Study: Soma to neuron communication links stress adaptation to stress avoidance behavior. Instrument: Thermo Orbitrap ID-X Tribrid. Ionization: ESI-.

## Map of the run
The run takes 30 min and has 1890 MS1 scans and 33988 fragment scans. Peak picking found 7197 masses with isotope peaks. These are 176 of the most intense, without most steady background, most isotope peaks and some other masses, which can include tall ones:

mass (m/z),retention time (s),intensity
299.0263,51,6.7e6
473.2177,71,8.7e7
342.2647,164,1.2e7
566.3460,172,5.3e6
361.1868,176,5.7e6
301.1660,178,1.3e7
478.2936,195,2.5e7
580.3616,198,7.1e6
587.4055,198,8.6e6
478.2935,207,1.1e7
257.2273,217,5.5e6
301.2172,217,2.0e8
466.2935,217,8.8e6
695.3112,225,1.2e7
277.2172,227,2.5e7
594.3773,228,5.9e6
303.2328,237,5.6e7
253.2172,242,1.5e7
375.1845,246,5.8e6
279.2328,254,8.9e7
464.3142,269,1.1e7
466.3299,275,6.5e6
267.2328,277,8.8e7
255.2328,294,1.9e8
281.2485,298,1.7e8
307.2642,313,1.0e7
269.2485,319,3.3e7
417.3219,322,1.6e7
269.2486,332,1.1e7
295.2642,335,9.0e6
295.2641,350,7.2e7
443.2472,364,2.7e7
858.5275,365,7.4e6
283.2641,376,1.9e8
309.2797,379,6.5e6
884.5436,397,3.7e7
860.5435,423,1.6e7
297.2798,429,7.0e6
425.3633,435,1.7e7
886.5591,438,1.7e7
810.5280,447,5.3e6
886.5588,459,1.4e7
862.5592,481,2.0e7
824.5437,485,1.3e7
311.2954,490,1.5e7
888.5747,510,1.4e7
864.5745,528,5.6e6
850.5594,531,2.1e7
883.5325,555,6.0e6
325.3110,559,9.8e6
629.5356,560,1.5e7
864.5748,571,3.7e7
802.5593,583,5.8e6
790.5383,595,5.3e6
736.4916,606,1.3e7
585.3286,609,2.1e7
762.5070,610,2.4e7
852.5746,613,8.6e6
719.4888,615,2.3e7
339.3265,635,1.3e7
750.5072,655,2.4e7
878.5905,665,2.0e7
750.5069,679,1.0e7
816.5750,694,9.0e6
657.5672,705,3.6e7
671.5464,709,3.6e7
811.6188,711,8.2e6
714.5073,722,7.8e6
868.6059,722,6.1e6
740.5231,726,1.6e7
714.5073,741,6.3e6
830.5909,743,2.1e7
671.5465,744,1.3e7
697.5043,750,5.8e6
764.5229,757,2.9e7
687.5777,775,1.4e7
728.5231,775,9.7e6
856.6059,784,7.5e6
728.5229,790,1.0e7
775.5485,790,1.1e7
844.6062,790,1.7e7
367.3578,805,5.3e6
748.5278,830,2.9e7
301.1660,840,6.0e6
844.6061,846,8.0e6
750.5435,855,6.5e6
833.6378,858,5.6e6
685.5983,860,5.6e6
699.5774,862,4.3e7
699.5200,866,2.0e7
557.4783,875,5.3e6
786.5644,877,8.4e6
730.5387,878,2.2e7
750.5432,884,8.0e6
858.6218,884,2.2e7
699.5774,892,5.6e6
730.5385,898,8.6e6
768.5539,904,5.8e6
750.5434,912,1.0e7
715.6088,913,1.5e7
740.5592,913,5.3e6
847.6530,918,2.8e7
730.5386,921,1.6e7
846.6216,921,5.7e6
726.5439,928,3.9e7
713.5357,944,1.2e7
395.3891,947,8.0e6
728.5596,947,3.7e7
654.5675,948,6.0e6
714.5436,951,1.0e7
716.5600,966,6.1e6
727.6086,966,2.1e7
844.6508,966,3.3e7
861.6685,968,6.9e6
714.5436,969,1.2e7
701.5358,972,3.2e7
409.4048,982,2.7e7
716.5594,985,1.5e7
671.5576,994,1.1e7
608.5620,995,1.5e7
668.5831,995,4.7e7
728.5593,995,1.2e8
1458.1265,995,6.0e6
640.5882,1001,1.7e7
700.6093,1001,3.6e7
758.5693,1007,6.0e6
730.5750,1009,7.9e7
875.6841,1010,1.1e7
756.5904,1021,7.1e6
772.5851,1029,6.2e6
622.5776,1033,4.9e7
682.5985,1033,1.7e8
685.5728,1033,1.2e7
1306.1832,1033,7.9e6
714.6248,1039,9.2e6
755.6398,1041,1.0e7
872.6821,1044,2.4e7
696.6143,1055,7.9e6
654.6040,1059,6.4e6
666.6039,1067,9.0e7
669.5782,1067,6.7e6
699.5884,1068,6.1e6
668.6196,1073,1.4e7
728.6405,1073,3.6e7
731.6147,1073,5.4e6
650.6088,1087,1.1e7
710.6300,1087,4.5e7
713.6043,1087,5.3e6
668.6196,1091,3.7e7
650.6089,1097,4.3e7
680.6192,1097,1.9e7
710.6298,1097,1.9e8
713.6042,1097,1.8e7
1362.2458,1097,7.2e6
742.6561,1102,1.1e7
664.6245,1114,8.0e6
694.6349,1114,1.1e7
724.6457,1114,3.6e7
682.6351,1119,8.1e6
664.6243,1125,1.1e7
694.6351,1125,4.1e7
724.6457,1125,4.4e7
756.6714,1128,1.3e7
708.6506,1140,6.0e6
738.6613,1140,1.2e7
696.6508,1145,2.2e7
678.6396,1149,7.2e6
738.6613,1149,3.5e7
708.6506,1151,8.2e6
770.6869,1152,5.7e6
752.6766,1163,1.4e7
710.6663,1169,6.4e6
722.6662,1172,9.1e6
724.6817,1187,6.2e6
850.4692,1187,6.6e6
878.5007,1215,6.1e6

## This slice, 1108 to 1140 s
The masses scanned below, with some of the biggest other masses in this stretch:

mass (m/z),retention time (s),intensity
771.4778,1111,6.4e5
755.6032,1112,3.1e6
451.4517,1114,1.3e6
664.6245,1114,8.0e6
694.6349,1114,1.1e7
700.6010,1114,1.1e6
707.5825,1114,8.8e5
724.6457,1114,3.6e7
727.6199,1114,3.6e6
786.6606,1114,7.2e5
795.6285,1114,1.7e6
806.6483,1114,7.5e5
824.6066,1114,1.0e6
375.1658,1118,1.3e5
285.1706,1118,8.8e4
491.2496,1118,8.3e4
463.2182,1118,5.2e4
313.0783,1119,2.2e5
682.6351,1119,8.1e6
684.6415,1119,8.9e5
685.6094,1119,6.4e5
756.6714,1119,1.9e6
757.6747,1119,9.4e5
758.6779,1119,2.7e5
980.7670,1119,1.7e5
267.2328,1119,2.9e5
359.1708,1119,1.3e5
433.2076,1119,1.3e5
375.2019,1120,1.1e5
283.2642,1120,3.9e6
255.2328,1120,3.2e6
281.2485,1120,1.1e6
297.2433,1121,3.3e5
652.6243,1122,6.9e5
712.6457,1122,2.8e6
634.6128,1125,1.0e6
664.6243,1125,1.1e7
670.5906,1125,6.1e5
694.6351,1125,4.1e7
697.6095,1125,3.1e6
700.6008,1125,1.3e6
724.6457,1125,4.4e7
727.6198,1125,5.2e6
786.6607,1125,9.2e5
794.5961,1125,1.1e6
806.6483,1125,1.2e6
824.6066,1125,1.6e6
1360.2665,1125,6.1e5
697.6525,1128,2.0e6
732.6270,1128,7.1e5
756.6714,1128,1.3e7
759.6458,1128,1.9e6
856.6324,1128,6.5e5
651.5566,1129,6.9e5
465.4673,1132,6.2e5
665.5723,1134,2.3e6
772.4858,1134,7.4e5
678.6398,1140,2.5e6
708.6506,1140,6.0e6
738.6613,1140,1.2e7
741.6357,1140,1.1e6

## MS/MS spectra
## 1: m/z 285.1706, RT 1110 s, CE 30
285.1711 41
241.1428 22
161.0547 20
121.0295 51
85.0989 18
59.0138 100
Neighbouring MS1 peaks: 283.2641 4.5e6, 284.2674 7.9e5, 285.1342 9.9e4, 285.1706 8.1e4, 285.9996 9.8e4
Best ion formula, uncertain: C15H25O5-. (p = 0.56) The spectrum may be mixed.
Fragment ions:
- 59.0138 = C2H3O2-
- 121.0295 = C7H5O2-
- 285.1711 = C15H25O5- (precursor)

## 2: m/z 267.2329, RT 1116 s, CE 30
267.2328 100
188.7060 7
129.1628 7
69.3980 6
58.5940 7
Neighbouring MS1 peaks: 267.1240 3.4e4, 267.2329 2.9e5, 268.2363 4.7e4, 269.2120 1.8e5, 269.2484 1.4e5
Ion formula C17H31O2-; adduct and structure open. A better scan would help confirm this.

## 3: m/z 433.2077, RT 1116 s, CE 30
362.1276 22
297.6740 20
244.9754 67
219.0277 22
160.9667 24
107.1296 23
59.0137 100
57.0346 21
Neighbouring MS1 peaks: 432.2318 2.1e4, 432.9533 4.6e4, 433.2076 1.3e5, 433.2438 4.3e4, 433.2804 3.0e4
Best ion formula, uncertain: C20H33O10-. A better scan would help confirm this. Much of the strong signal is not assigned to this ion.

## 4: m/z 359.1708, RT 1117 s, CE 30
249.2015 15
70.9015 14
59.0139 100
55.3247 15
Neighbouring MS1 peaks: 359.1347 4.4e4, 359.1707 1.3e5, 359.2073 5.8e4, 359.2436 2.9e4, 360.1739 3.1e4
Best ion formula, uncertain: C17H27O8-. (p = 0.76) The spectrum may be mixed.
Fragment ions:
- 59.0139 = C2H3O2-

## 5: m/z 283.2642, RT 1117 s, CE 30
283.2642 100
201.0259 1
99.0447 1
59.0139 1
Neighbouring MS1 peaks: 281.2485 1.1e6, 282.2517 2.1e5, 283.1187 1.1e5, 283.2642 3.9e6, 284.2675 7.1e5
Best ion formula, uncertain: C18H35O2-. May be an in-source fragment. (p = 0.68).
Fragment ions:
- 59.0139 = C2H3O2-
- 99.0447 = C5H7O2-
- 283.2642 = C18H35O2- (precursor)

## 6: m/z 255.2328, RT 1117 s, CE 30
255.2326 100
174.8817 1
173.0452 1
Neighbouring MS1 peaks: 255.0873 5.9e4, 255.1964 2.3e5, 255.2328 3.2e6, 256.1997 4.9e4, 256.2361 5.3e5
Best ion formula, uncertain: C16H31O2-. May be an in-source fragment.

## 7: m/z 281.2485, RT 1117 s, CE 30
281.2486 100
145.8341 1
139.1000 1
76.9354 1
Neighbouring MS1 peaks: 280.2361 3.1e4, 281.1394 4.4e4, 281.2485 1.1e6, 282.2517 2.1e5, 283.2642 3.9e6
Ion formula C18H33O2-; adduct and structure open. May be an in-source fragment.

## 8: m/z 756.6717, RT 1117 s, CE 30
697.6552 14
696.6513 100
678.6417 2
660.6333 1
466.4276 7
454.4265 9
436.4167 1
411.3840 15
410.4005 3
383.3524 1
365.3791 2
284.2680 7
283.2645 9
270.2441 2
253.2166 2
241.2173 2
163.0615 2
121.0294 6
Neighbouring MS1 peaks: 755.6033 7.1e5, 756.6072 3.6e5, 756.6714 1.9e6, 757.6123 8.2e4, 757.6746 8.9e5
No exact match. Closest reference: Cer 44:1;O4 ([M+CH3COO]- 768.6723), shifted by -12.0000 (-C). 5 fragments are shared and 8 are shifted. Ion C45H90NO7-, neutral C43H87NO5.
Fragment ions:
- 241.2173 = C15H29O2-
- 253.2166 = C16H29O2-
- 270.2441 = C16H32NO2-
- 365.3791 = C25H49O-
- 411.3840 = C26H51O3-
- 436.4167 = C28H54NO2-
- 454.4265 = C28H56NO3-
- 466.4276 = C29H56NO3-
- 696.6513 = C43H86NO5- (C2H4O2 lost)

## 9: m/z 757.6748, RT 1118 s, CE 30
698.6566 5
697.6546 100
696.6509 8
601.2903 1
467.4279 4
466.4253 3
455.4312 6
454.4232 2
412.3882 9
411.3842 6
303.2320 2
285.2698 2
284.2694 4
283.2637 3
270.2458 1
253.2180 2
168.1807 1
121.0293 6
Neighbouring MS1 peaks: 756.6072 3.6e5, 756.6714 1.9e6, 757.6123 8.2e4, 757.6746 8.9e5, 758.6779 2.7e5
Ion formula C45H90NO7-; adduct and structure open. The selected precursor is its M+1 isotope peak.

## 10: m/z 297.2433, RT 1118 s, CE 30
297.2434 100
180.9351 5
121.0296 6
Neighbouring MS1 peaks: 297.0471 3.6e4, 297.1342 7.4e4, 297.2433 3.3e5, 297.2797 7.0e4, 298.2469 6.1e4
Ion formula C18H33O3-; adduct and structure open. A better scan would help confirm this.

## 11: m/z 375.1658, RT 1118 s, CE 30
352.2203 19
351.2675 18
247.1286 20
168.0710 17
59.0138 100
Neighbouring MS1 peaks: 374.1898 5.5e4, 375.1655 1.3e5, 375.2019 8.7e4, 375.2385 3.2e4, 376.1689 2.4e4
Best ion formula, uncertain: C17H27O9-. (p = 0.52).
Fragment ions:
- 59.0138 = C2H3O2-

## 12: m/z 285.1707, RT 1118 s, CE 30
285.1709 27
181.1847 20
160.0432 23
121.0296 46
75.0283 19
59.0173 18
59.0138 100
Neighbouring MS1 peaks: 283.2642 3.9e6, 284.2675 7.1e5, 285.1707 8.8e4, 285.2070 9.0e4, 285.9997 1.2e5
Best ion formula, uncertain: C15H25O5-. (p = 0.65) The spectrum may be mixed.
Fragment ions:
- 59.0138 = C2H3O2-
- 121.0296 = C7H5O2-
- 285.1709 = C15H25O5- (precursor)

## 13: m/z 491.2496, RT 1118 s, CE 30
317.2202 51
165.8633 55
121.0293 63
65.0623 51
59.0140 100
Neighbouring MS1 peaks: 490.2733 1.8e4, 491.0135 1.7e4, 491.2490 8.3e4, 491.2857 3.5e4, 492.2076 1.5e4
Best ion formula, uncertain: C23H39O11-. Another ion of the same compound would help confirm this. (p = 0.71).
Fragment ions:
- 59.0140 = C2H3O2-
- 121.0293 = C7H5O2-

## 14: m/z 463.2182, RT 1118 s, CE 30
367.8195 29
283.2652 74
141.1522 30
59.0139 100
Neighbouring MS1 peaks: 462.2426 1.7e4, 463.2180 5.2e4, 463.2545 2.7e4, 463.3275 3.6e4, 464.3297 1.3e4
Ion formula C21H35O11-; adduct and structure open. Another ion of the same compound would help confirm this. The spectrum may be mixed.

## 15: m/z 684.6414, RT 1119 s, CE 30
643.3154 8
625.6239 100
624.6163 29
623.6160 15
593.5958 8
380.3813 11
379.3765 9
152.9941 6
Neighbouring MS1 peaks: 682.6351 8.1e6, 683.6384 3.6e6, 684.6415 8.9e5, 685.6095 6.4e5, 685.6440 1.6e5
Reads as inorganic or metal-containing ion. (p = 0.80)

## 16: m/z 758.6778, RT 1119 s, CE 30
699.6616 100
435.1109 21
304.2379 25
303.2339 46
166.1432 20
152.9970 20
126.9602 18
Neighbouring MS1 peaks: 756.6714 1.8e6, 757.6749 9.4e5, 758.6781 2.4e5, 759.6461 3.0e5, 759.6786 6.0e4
Best ion formula, uncertain: C45H90NO7-. The selected precursor is its M+2 isotope peak.

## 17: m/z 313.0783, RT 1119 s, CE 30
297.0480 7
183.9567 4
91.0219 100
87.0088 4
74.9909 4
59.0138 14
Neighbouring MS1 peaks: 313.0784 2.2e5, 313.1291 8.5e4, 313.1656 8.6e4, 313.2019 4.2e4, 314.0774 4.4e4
Ranked ion formulas (unconfirmed): C11H21O6S2- 0.90. If right, neutral C11H22O6S2, [M-H]-. Under C11H21O6S2-: assigned ions: 297.0480 C10H17O6S2-, 91.0219 C3H7OS-, 59.0138 C2H3O2-. The spectrum may be mixed.

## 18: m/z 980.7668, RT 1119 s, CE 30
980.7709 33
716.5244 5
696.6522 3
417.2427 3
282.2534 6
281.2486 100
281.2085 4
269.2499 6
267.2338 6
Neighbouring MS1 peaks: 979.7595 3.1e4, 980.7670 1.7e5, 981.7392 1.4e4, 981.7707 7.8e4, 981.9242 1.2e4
Ion C57H107NO9P-, likely [M-H]- of C57H108NO9P; structure open. (p = 0.70).
Possible structures for C57H108NO9P [M-H]- (probability):
- CCCCCCCCC=CCCCCCCCC(=O)OCC(COP(=O)(O)OCCNC(=O)CCCCCCCCCCCCCCC)OC(=O)CCCCCCCC=CCCCCCCCC: 0.21
- not listed: 0.79
Fragment ions:
- 267.2338 = C17H31O2-
- 281.2486 = C18H33O2-
- 716.5244 = C39H75NO8P-
- 980.7709 = C57H107NO9P- (precursor)

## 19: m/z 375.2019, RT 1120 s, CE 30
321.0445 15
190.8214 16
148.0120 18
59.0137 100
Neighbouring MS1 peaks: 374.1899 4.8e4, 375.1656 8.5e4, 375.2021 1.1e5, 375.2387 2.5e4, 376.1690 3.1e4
Ion formula C18H31O8-; adduct and structure open. (p = 0.90).
Fragment ions:
- 59.0137 = C2H3O2-

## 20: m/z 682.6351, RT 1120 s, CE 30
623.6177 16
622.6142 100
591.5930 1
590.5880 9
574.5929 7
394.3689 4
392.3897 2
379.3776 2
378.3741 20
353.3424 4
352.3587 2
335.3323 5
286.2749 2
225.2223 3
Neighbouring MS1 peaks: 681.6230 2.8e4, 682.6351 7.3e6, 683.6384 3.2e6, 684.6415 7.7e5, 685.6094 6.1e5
Ion formula C42H84NO5-; adduct and structure open. (p = 1.00). Likely class: Sphingolipids.
Fragment ions:
- 335.3323 = C23H43O-
- 378.3741 = C25H48NO-
- 574.5929 = C39H76NO-
- 590.5880 = C39H76NO2- (C3H8O3 lost)
- 622.6142 = C40H80NO3- (C2H4O2 lost)

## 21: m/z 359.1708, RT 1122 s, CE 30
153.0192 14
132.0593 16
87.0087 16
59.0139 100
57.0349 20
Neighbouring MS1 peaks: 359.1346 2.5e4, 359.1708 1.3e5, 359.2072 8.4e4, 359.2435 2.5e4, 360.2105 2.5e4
Ion formula C17H27O8-; adduct and structure open. (p = 0.92).
Fragment ions:
- 57.0349 = C3H5O-
- 59.0139 = C2H3O2-
- 87.0087 = C3H3O3-
- 153.0192 = C7H5O4-

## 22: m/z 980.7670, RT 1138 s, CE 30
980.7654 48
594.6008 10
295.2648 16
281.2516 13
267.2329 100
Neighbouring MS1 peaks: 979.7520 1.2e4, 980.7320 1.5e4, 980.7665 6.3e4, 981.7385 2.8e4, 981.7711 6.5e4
Best ion formula, uncertain: C57H107NO9P-. A better scan would help confirm this. (p = 0.75).
Fragment ions:
- 267.2329 = C17H31O2-
- 295.2648 = C19H35O2-
- 980.7654 = C57H107NO9P- (precursor)

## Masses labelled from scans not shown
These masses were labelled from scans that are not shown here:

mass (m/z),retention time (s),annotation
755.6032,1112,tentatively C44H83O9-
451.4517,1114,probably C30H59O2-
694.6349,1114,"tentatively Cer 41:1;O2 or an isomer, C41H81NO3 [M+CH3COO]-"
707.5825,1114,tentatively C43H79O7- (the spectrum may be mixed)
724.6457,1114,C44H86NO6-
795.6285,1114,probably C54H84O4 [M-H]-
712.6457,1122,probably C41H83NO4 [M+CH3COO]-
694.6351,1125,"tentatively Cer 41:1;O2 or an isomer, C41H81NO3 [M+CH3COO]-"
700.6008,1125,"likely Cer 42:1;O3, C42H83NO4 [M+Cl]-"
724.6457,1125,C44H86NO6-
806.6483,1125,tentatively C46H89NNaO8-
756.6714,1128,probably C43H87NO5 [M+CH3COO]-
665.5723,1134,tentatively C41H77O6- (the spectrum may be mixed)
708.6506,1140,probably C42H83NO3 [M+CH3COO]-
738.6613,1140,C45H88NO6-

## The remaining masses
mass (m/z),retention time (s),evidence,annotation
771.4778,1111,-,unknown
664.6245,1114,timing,probably [M-H]- of the molecule that gives 724.6457 (C42H83NO4)
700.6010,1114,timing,probably [M+Cl]- of the molecule that gives 724.6457 (C42H83NO4)
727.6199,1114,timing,probably [M+NO3]- of the molecule that gives 724.6457 (C42H83NO4)
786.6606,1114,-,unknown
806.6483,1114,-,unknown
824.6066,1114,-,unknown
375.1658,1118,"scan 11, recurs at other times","tentatively C17H27O9- (perhaps background, or a peak's tail)"
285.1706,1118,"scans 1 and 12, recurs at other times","tentatively C15H25O5- (the spectrum may be mixed) (perhaps background, or a peak's tail)"
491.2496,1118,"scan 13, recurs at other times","tentatively C23H39O11- (perhaps background, or a peak's tail)"
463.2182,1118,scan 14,probably C21H35O11- (the spectrum may be mixed)
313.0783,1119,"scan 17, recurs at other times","unknown (perhaps background, or a peak's tail)"
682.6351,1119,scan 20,C42H84NO5-
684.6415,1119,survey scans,probably an isotope peak of 682.6351
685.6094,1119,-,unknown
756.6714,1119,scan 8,probably C43H87NO5 [M+CH3COO]-
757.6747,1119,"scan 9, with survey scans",probably an isotope peak of 756.6714
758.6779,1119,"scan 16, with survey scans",probably an isotope peak of 756.6714
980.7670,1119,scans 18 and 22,probably C57H108NO9P [M-H]-
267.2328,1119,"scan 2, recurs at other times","probably C17H31O2- (perhaps background, or a peak's tail)"
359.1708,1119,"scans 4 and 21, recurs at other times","tentatively C17H27O8- (the spectrum may be mixed) (perhaps background, or a peak's tail)"
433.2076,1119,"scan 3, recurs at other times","tentatively C20H33O10- (the spectrum may be mixed) (perhaps background, or a peak's tail)"
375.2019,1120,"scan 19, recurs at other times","C18H31O8- (perhaps background, or a peak's tail)"
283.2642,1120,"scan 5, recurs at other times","tentatively C18H35O2- (perhaps background, or a peak's tail)"
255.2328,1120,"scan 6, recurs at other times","tentatively C16H31O2- (perhaps background, or a peak's tail)"
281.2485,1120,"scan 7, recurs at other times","probably C18H33O2- (perhaps background, or a peak's tail)"
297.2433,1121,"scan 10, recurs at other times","probably C18H33O3- (perhaps background, or a peak's tail)"
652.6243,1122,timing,probably [M-H]- of the molecule that gives 712.6457 (C41H83NO4)
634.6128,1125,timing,probably [M-H]- of the molecule that gives 694.6351 (tentatively Cer 41:1;O2 or an isomer)
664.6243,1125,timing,probably [M-H]- of the molecule that gives 700.6008 (likely Cer 42:1;O3)
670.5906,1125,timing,probably [M+Cl]- of the molecule that gives 694.6351 (tentatively Cer 41:1;O2 or an isomer)
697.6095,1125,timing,probably [M+NO3]- of the molecule that gives 694.6351 (tentatively Cer 41:1;O2 or an isomer)
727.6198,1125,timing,probably [M+NO3]- of the molecule that gives 700.6008 (likely Cer 42:1;O3)
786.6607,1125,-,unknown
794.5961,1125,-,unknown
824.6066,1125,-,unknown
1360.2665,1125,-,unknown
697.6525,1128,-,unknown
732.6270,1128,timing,probably [M+Cl]- of the molecule that gives 756.6714 (C43H87NO5)
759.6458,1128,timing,probably [M+NO3]- of the molecule that gives 756.6714 (C43H87NO5)
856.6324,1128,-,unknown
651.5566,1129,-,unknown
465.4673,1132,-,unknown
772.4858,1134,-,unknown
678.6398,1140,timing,probably [M-H]- of the molecule that gives 738.6613 (C43H85NO4)
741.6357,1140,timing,probably [M+NO3]- of the molecule that gives 738.6613 (C43H85NO4)

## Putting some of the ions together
- At 1114 s, 4 masses probably come from one molecule, C42H83NO4: 724.6457 [M+CH3COO]-, 664.6245 [M-H]-, 700.6010 [M+Cl]- and 727.6199 [M+NO3]-.
- At 1122 s, 2 masses probably come from one molecule, C41H83NO4: 712.6457 [M+CH3COO]- and 652.6243 [M-H]-.
- At 1125 s, 3 masses probably come from one molecule, likely Cer 42:1;O3 (C42H83NO4): 700.6008 [M+Cl]-, 664.6243 [M-H]- and 727.6198 [M+NO3]-.
- At 1125 s, 4 masses probably come from one molecule, tentatively Cer 41:1;O2 or an isomer (C41H81NO3): 694.6351 [M+CH3COO]-, 634.6128 [M-H]-, 670.5906 [M+Cl]- and 697.6095 [M+NO3]-.
- At 1128 s, 3 masses probably come from one molecule, C43H87NO5: 756.6714 [M+CH3COO]-, 732.6270 [M+Cl]- and 759.6458 [M+NO3]-.
- At 1140 s, 3 masses probably come from one molecule, C43H85NO4: 738.6613 [M+CH3COO]-, 678.6398 [M-H]- and 741.6357 [M+NO3]-.